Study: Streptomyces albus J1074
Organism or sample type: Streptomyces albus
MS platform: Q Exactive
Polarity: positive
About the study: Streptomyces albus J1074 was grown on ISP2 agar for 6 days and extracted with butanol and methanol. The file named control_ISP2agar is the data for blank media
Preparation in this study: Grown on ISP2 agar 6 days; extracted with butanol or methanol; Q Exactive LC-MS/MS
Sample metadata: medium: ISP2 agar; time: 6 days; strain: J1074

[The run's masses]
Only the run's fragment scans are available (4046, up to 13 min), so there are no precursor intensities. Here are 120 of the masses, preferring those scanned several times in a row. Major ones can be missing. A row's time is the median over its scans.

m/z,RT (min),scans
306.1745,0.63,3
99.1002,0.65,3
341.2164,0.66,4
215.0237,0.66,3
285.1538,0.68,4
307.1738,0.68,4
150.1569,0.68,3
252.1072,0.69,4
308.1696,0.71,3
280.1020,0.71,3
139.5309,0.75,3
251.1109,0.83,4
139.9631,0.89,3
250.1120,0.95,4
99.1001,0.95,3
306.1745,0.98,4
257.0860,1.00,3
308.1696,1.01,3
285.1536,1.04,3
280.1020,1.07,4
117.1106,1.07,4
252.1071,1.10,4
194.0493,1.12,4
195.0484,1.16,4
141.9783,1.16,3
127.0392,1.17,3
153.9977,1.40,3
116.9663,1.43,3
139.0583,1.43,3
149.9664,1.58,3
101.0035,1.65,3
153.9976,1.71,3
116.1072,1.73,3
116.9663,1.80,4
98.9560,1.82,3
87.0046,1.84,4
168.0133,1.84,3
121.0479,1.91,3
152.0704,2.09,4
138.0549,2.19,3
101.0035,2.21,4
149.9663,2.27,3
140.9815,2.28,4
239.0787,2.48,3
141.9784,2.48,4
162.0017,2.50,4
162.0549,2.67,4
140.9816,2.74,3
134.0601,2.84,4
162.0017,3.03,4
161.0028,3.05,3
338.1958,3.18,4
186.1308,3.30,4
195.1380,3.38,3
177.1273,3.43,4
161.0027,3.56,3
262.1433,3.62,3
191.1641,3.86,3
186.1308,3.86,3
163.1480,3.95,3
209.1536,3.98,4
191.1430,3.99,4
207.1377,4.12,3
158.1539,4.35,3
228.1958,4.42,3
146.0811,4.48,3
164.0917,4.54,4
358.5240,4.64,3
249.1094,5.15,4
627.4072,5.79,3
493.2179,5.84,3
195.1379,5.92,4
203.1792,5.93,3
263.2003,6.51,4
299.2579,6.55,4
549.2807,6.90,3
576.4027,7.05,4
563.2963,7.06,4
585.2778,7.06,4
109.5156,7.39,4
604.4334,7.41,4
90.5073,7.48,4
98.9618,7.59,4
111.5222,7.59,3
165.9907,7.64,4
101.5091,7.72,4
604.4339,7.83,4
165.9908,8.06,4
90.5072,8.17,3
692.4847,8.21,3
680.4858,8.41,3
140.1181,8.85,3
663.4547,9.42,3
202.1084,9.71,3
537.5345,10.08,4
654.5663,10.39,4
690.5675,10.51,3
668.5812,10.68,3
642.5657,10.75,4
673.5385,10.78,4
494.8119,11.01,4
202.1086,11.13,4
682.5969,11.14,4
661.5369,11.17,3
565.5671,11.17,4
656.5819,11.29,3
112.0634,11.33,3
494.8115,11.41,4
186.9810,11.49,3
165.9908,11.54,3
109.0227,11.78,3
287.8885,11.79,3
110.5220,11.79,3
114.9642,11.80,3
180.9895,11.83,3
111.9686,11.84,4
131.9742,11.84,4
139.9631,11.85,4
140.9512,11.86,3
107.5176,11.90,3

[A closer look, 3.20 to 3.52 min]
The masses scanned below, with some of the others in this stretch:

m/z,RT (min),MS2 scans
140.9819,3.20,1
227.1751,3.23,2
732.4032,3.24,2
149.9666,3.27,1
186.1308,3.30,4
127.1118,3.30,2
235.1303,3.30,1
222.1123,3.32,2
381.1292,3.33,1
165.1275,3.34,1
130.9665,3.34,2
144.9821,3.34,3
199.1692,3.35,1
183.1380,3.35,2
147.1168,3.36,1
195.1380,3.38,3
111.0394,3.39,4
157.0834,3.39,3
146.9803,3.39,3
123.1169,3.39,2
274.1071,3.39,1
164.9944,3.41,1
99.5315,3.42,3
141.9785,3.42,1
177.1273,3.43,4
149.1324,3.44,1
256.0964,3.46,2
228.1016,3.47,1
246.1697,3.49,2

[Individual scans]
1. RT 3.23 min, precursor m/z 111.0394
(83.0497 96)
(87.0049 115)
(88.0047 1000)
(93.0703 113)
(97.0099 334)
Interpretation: Formula: undetermined. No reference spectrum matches.

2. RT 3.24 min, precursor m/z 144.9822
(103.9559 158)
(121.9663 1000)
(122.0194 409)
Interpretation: Likely inorganic or metal-containing ion.

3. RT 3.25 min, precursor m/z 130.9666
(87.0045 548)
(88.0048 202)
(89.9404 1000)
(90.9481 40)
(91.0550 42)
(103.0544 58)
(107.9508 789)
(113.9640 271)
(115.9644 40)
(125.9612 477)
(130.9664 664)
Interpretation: Likely inorganic or metal-containing ion.

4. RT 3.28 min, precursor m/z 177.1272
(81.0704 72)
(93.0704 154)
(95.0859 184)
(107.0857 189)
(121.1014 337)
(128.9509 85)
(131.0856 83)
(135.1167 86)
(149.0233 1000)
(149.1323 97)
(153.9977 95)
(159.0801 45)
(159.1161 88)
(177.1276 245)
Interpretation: Composition C12H17O+; not identified further.

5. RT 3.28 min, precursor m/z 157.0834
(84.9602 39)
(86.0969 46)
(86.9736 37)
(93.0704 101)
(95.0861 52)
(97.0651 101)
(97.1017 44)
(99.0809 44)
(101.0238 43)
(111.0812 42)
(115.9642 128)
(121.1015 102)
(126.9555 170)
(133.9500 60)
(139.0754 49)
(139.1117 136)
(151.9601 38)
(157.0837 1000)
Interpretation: Formula: undetermined. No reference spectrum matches.

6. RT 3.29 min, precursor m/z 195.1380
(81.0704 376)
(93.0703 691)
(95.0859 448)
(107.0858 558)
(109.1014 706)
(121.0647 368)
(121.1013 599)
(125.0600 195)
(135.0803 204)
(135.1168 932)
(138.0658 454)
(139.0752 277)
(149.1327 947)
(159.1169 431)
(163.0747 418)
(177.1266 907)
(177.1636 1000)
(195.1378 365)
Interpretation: Composition C12H19O2+; not identified further.
Peaks: 195.1378: precursor; 159.1169: C12H15+ (loss of 2 H2O); 149.1327: C11H17+ (loss of CH2O2); 139.0752: C8H11O2+ (loss of C4H8); 135.1168: C10H15+ (loss of C2H4O2); 135.0803: C9H11O+ (loss of C3H8O); 125.0600: C7H9O2+ (loss of C5H10); 121.1013: C9H13+ (loss of C3H6O2); 121.0647: C8H9O+ (loss of C4H10O); 109.1014: C8H13+ (loss of C4H6O2); 107.0858: C8H11+ (loss of C4H8O2); 95.0859: C7H11+ (loss of C5H8O2); 93.0703: C7H9+ (loss of C5H10O2); 81.0704: C6H9+ (loss of C6H10O2)

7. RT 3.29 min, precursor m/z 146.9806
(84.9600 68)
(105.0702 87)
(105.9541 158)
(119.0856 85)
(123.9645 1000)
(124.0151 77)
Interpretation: Formula: undetermined. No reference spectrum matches.

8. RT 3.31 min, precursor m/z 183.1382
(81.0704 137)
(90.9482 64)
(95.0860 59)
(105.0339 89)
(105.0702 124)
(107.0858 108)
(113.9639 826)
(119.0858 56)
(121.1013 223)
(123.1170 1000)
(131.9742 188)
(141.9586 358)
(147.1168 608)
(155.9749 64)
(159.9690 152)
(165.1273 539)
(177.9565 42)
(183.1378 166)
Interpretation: Ion C11H19O2+, likely [M+H]+ of C11H18O2; structure open.
Peaks: 183.1378: precursor; 165.1273: C11H17O+ (loss of H2O); 147.1168: C11H15+ (loss of 2 H2O); 123.1170: C9H15+ (loss of C2H4O2); 121.1013: C9H13+ (loss of C2H6O2); 119.0858: C9H11+; 107.0858: C8H11+ (loss of C3H8O2); 105.0702: C8H9+; 95.0860: C7H11+ (loss of C4H8O2); 81.0704: C6H9+ (loss of C5H10O2)
Candidates for C11H18O2 [M+H]+, with the chance of each: CC1(C)CCCC2(C)OC(=O)CC12 0.09; 6-(3-hexenyl)tetrahydro-2H-pyran-2-one, CCC=CCCC1CCCC(=O)O1 0.07; something else 0.84

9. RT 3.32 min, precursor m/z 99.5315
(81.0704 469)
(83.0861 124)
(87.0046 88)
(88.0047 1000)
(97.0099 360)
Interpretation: Formula: undetermined. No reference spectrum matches.

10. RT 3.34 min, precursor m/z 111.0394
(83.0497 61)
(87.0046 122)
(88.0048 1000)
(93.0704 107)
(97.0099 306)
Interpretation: Formula: undetermined. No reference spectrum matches.

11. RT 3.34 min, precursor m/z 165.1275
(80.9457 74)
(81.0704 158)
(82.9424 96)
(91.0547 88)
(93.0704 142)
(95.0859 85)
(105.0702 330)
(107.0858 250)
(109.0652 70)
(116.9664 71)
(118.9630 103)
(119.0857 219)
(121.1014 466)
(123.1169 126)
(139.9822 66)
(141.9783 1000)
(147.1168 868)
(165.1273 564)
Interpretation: Comes out with scan 8, and together they fit one molecule, C11H18O2, as [M+H]+ there and [M+H-H2O]+ here. That would make the ion C11H17O+.
Peaks: 165.1273: precursor; 147.1168: C11H15+ (loss of H2O); 123.1169: C9H15+ (loss of C2H2O); 121.1014: C9H13+ (loss of C2H4O); 119.0857: C9H11+ (loss of C2H6O); 109.0652: C7H9O+ (loss of C4H8); 107.0858: C8H11+ (loss of C3H6O); 105.0702: C8H9+ (loss of C3H8O); 95.0859: C7H11+ (loss of C4H6O); 93.0704: C7H9+ (loss of C4H8O); 91.0547: C7H7+ (loss of C4H10O); 81.0704: C6H9+ (loss of C5H8O)
Candidates for C11H16O [M+H]+, with the chance of each: bicyclo[5.3.1]undec-7-en-2-one, O=C1CCCCC2=CCCC1C2 0.10; something else 0.90

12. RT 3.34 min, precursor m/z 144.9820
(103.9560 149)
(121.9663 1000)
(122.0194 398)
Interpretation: Likely inorganic or metal-containing ion.

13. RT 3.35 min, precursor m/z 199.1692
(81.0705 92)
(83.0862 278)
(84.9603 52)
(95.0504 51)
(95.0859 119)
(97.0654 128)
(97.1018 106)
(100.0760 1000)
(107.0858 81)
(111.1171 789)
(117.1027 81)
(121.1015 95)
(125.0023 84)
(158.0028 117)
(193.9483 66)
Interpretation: Ion C12H23O2+, likely [M+H]+ of C12H22O2; structure open.
Peaks: 121.1015: C9H13+; 111.1171: C8H15+ (loss of C4H8O2); 107.0858: C8H11+; 97.1018: C7H13+ (loss of C5H10O2); 97.0654: C6H9O+ (loss of C6H14O); 95.0859: C7H11+ (loss of C5H12O2); 83.0862: C6H11+ (loss of C6H12O2); 81.0705: C6H9+ (loss of C6H14O2)

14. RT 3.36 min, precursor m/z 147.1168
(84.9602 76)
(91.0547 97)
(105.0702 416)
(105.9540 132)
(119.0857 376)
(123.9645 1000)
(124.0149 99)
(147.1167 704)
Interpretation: Appears at about the same time as scan 8, and the two masses fit one molecule, C11H18O2, as [M+H]+ there and [M+H-2H2O]+ here. So this ion is probably C11H15+.

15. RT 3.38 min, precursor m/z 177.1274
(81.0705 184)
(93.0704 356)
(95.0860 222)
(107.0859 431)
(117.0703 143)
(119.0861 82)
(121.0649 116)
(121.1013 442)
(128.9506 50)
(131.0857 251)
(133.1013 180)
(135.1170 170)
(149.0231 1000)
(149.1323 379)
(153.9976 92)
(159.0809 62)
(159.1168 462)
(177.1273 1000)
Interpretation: Composition C12H17O+; not identified further.
Peaks: 177.1273: precursor; 159.1168: C12H15+ (loss of H2O); 149.1323: C11H17+ (loss of CO); 135.1170: C10H15+ (loss of C2H2O); 133.1013: C10H13+ (loss of C2H4O); 131.0857: C10H11+ (loss of C2H6O); 121.1013: C9H13+ (loss of C3H4O); 121.0649: C8H9O+ (loss of C4H8); 119.0861: C9H11+ (loss of C3H6O); 117.0703: C9H9+ (loss of C3H8O); 107.0859: C8H11+ (loss of C4H6O); 95.0860: C7H11+ (loss of C5H6O); 93.0704: C7H9+ (loss of C5H8O); 81.0705: C6H9+ (loss of C6H8O)

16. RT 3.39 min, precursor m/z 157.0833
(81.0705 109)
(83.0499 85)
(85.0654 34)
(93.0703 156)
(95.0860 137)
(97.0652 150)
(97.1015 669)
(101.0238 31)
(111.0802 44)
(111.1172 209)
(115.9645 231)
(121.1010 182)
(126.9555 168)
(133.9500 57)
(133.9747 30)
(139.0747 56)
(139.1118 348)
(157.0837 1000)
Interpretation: By mass alone: 85.0654 C5H9O+, 83.0499 C5H7O+. Formula: undetermined. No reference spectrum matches.

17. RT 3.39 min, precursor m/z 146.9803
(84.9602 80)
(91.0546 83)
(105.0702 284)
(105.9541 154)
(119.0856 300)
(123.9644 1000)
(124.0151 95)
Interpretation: Formula: undetermined. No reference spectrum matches.

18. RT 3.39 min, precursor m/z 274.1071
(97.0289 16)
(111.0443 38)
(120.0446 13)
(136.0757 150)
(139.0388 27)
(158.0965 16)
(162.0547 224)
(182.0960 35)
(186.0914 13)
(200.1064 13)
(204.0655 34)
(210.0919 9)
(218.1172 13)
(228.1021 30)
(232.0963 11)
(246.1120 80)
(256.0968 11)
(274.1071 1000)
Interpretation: Ion C15H16NO4+, likely [M+H]+ of C15H15NO4; structure open.
Peaks: 274.1071: precursor; 256.0968: C15H14NO3+ (loss of H2O); 246.1120: C14H16NO3+ (loss of CO); 232.0963: C13H14NO3+ (loss of C2H2O); 228.1021: C14H14NO2+ (loss of CH2O2); 218.1172: C13H16NO2+ (loss of C2O2); 210.0919: C14H12NO+ (loss of CH2O2 + H2O); 204.0655: C11H10NO3+ (loss of C4H6O); 200.1064: C13H14NO+ (loss of C2H2O3); 186.0914: C12H12NO+ (loss of C3H4O3); 182.0960: C13H12N+ (loss of C2H4O4); 162.0547: C9H8NO2+ (loss of C6H8O2); 158.0965: C11H12N+ (loss of C4H4O4); 139.0388: C7H7O3+ (loss of C8H9NO); 136.0757: C8H10NO+ (loss of C7H6O3); 120.0446: C7H6NO+ (loss of C8H10O3); 111.0443: C6H7O2+ (loss of C9H9NO2); 97.0289: C5H5O2+ (loss of C10H11NO2)

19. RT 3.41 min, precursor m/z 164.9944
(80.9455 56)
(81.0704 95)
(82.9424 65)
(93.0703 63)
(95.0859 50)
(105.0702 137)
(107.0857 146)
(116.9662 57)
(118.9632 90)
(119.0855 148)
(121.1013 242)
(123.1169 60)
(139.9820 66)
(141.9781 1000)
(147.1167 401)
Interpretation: Formula: undetermined. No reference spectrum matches.

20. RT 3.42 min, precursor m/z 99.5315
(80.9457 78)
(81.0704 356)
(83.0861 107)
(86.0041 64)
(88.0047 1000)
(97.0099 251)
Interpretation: Formula: undetermined. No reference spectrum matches.

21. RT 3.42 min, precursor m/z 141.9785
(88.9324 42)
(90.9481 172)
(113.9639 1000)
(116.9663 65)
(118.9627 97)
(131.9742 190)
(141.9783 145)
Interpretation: Likely inorganic or metal-containing ion.

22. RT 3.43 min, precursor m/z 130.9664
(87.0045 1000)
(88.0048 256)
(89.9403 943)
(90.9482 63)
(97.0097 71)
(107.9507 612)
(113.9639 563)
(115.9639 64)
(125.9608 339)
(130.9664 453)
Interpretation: Likely inorganic or metal-containing ion.

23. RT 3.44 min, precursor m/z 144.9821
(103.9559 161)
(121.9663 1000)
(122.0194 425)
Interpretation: Likely inorganic or metal-containing ion.

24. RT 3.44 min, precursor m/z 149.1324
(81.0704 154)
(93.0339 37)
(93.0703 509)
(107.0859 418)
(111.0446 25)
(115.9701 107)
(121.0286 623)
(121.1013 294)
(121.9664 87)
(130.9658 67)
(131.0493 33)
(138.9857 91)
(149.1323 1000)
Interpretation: Composition C11H17+; not identified further.
Peaks: 149.1323: precursor; 121.1013: C9H13+ (loss of C2H4); 107.0859: C8H11+ (loss of C3H6); 93.0703: C7H9+ (loss of C4H8); 81.0704: C6H9+ (loss of C5H8)

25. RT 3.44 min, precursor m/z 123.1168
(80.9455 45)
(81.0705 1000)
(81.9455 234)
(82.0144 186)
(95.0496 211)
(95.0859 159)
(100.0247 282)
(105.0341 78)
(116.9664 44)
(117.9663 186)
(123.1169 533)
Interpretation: Composition C9H15+; not identified further.
Peaks: 123.1169: precursor; 95.0859: C7H11+ (loss of C2H4); 81.0705: C6H9+ (loss of C3H6)

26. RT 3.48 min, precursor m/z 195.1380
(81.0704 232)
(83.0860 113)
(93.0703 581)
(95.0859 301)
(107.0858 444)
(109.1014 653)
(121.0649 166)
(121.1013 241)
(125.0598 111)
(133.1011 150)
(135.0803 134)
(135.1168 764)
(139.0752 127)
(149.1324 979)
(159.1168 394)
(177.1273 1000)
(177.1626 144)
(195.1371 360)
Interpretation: Ion C12H19O2+, likely [M+H]+ of C12H18O2; structure open.
Peaks: 195.1371: precursor; 177.1273: C12H17O+ (loss of H2O); 159.1168: C12H15+ (loss of 2 H2O); 149.1324: C11H17+ (loss of CH2O2); 139.0752: C8H11O2+ (loss of C4H8); 135.1168: C10H15+ (loss of C2H4O2); 135.0803: C9H11O+ (loss of C3H8O); 133.1011: C10H13+ (loss of C2H6O2); 125.0598: C7H9O2+ (loss of C5H10); 121.1013: C9H13+ (loss of C3H6O2); 121.0649: C8H9O+ (loss of C4H10O); 109.1014: C8H13+ (loss of C4H6O2); 107.0858: C8H11+ (loss of C4H8O2); 95.0859: C7H11+ (loss of C5H8O2); 93.0703: C7H9+ (loss of C5H10O2); 83.0860: C6H11+ (loss of C6H8O2); 81.0704: C6H9+ (loss of C6H10O2)

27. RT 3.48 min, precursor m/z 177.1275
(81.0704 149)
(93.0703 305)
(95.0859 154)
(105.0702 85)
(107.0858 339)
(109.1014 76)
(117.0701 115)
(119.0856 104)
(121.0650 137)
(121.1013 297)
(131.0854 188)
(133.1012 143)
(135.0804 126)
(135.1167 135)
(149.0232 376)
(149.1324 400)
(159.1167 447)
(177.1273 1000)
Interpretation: Elutes with scan 26, and together they fit one molecule, C12H18O2, as [M+H]+ there and [M+H-H2O]+ here. That would make the ion C12H17O+.
Peaks: 177.1273: precursor; 159.1167: C12H15+ (loss of H2O); 149.1324: C11H17+ (loss of CO); 135.1167: C10H15+ (loss of C2H2O); 135.0804: C9H11O+ (loss of C3H6); 133.1012: C10H13+ (loss of C2H4O); 131.0854: C10H11+ (loss of C2H6O); 121.1013: C9H13+ (loss of C3H4O); 121.0650: C8H9O+ (loss of C4H8); 119.0856: C9H11+ (loss of C3H6O); 117.0701: C9H9+ (loss of C3H8O); 109.1014: C8H13+ (loss of C4H4O); 107.0858: C8H11+ (loss of C4H6O); 105.0702: C8H9+ (loss of C4H8O); 95.0859: C7H11+ (loss of C5H6O); 93.0703: C7H9+ (loss of C5H8O); 81.0704: C6H9+ (loss of C6H8O)

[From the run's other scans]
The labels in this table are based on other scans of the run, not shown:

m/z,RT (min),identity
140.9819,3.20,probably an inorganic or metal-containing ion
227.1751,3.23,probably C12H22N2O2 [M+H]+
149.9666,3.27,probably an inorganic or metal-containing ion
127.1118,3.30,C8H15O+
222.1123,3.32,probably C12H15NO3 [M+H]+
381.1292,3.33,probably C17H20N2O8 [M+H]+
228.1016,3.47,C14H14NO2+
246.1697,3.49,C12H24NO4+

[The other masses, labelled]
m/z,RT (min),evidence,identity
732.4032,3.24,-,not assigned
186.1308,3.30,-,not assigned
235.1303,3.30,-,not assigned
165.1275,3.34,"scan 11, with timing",probably [M+H-H2O]+ of the molecule that gives 183.1380 (C11H18O2)
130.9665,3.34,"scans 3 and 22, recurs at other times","probably an inorganic or metal-containing ion (perhaps background, or a peak's tail)"
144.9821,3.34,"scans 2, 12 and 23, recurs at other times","probably an inorganic or metal-containing ion (perhaps background, or a peak's tail)"
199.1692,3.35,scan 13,probably C12H22O2 [M+H]+
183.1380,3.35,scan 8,probably C11H18O2 [M+H]+
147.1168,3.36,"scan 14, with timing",probably [M+H-2H2O]+ of the molecule that gives 183.1380 (C11H18O2)
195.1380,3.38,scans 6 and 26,probably C12H18O2 [M+H]+
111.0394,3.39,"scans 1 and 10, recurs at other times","not assigned (perhaps background, or a peak's tail)"
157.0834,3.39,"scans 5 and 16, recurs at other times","not assigned (perhaps background, or a peak's tail)"
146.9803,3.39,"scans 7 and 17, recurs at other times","not assigned (perhaps background, or a peak's tail)"
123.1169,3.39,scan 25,C9H15+
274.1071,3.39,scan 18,probably C15H15NO4 [M+H]+
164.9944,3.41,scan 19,not assigned
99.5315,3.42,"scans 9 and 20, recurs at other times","not assigned (perhaps background, or a peak's tail)"
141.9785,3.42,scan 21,probably an inorganic or metal-containing ion
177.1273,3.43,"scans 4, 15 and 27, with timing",probably [M+H-H2O]+ of the molecule that gives 195.1380 (C12H18O2)
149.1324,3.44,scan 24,C11H17+
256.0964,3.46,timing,probably [M+H-H2O]+ of the molecule that gives 274.1071 (C15H15NO4)

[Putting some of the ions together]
- At 3.35 min, 3 masses probably come from one molecule, C11H18O2: 183.1380 [M+H]+, 165.1275 [M+H-H2O]+ and 147.1168 [M+H-2H2O]+.
- At 3.38 min, 2 masses probably come from one molecule, C12H18O2: 195.1380 [M+H]+ and 177.1273 [M+H-H2O]+.
- At 3.39 min, 2 masses probably come from one molecule, C15H15NO4: 274.1071 [M+H]+ and 256.0964 [M+H-H2O]+.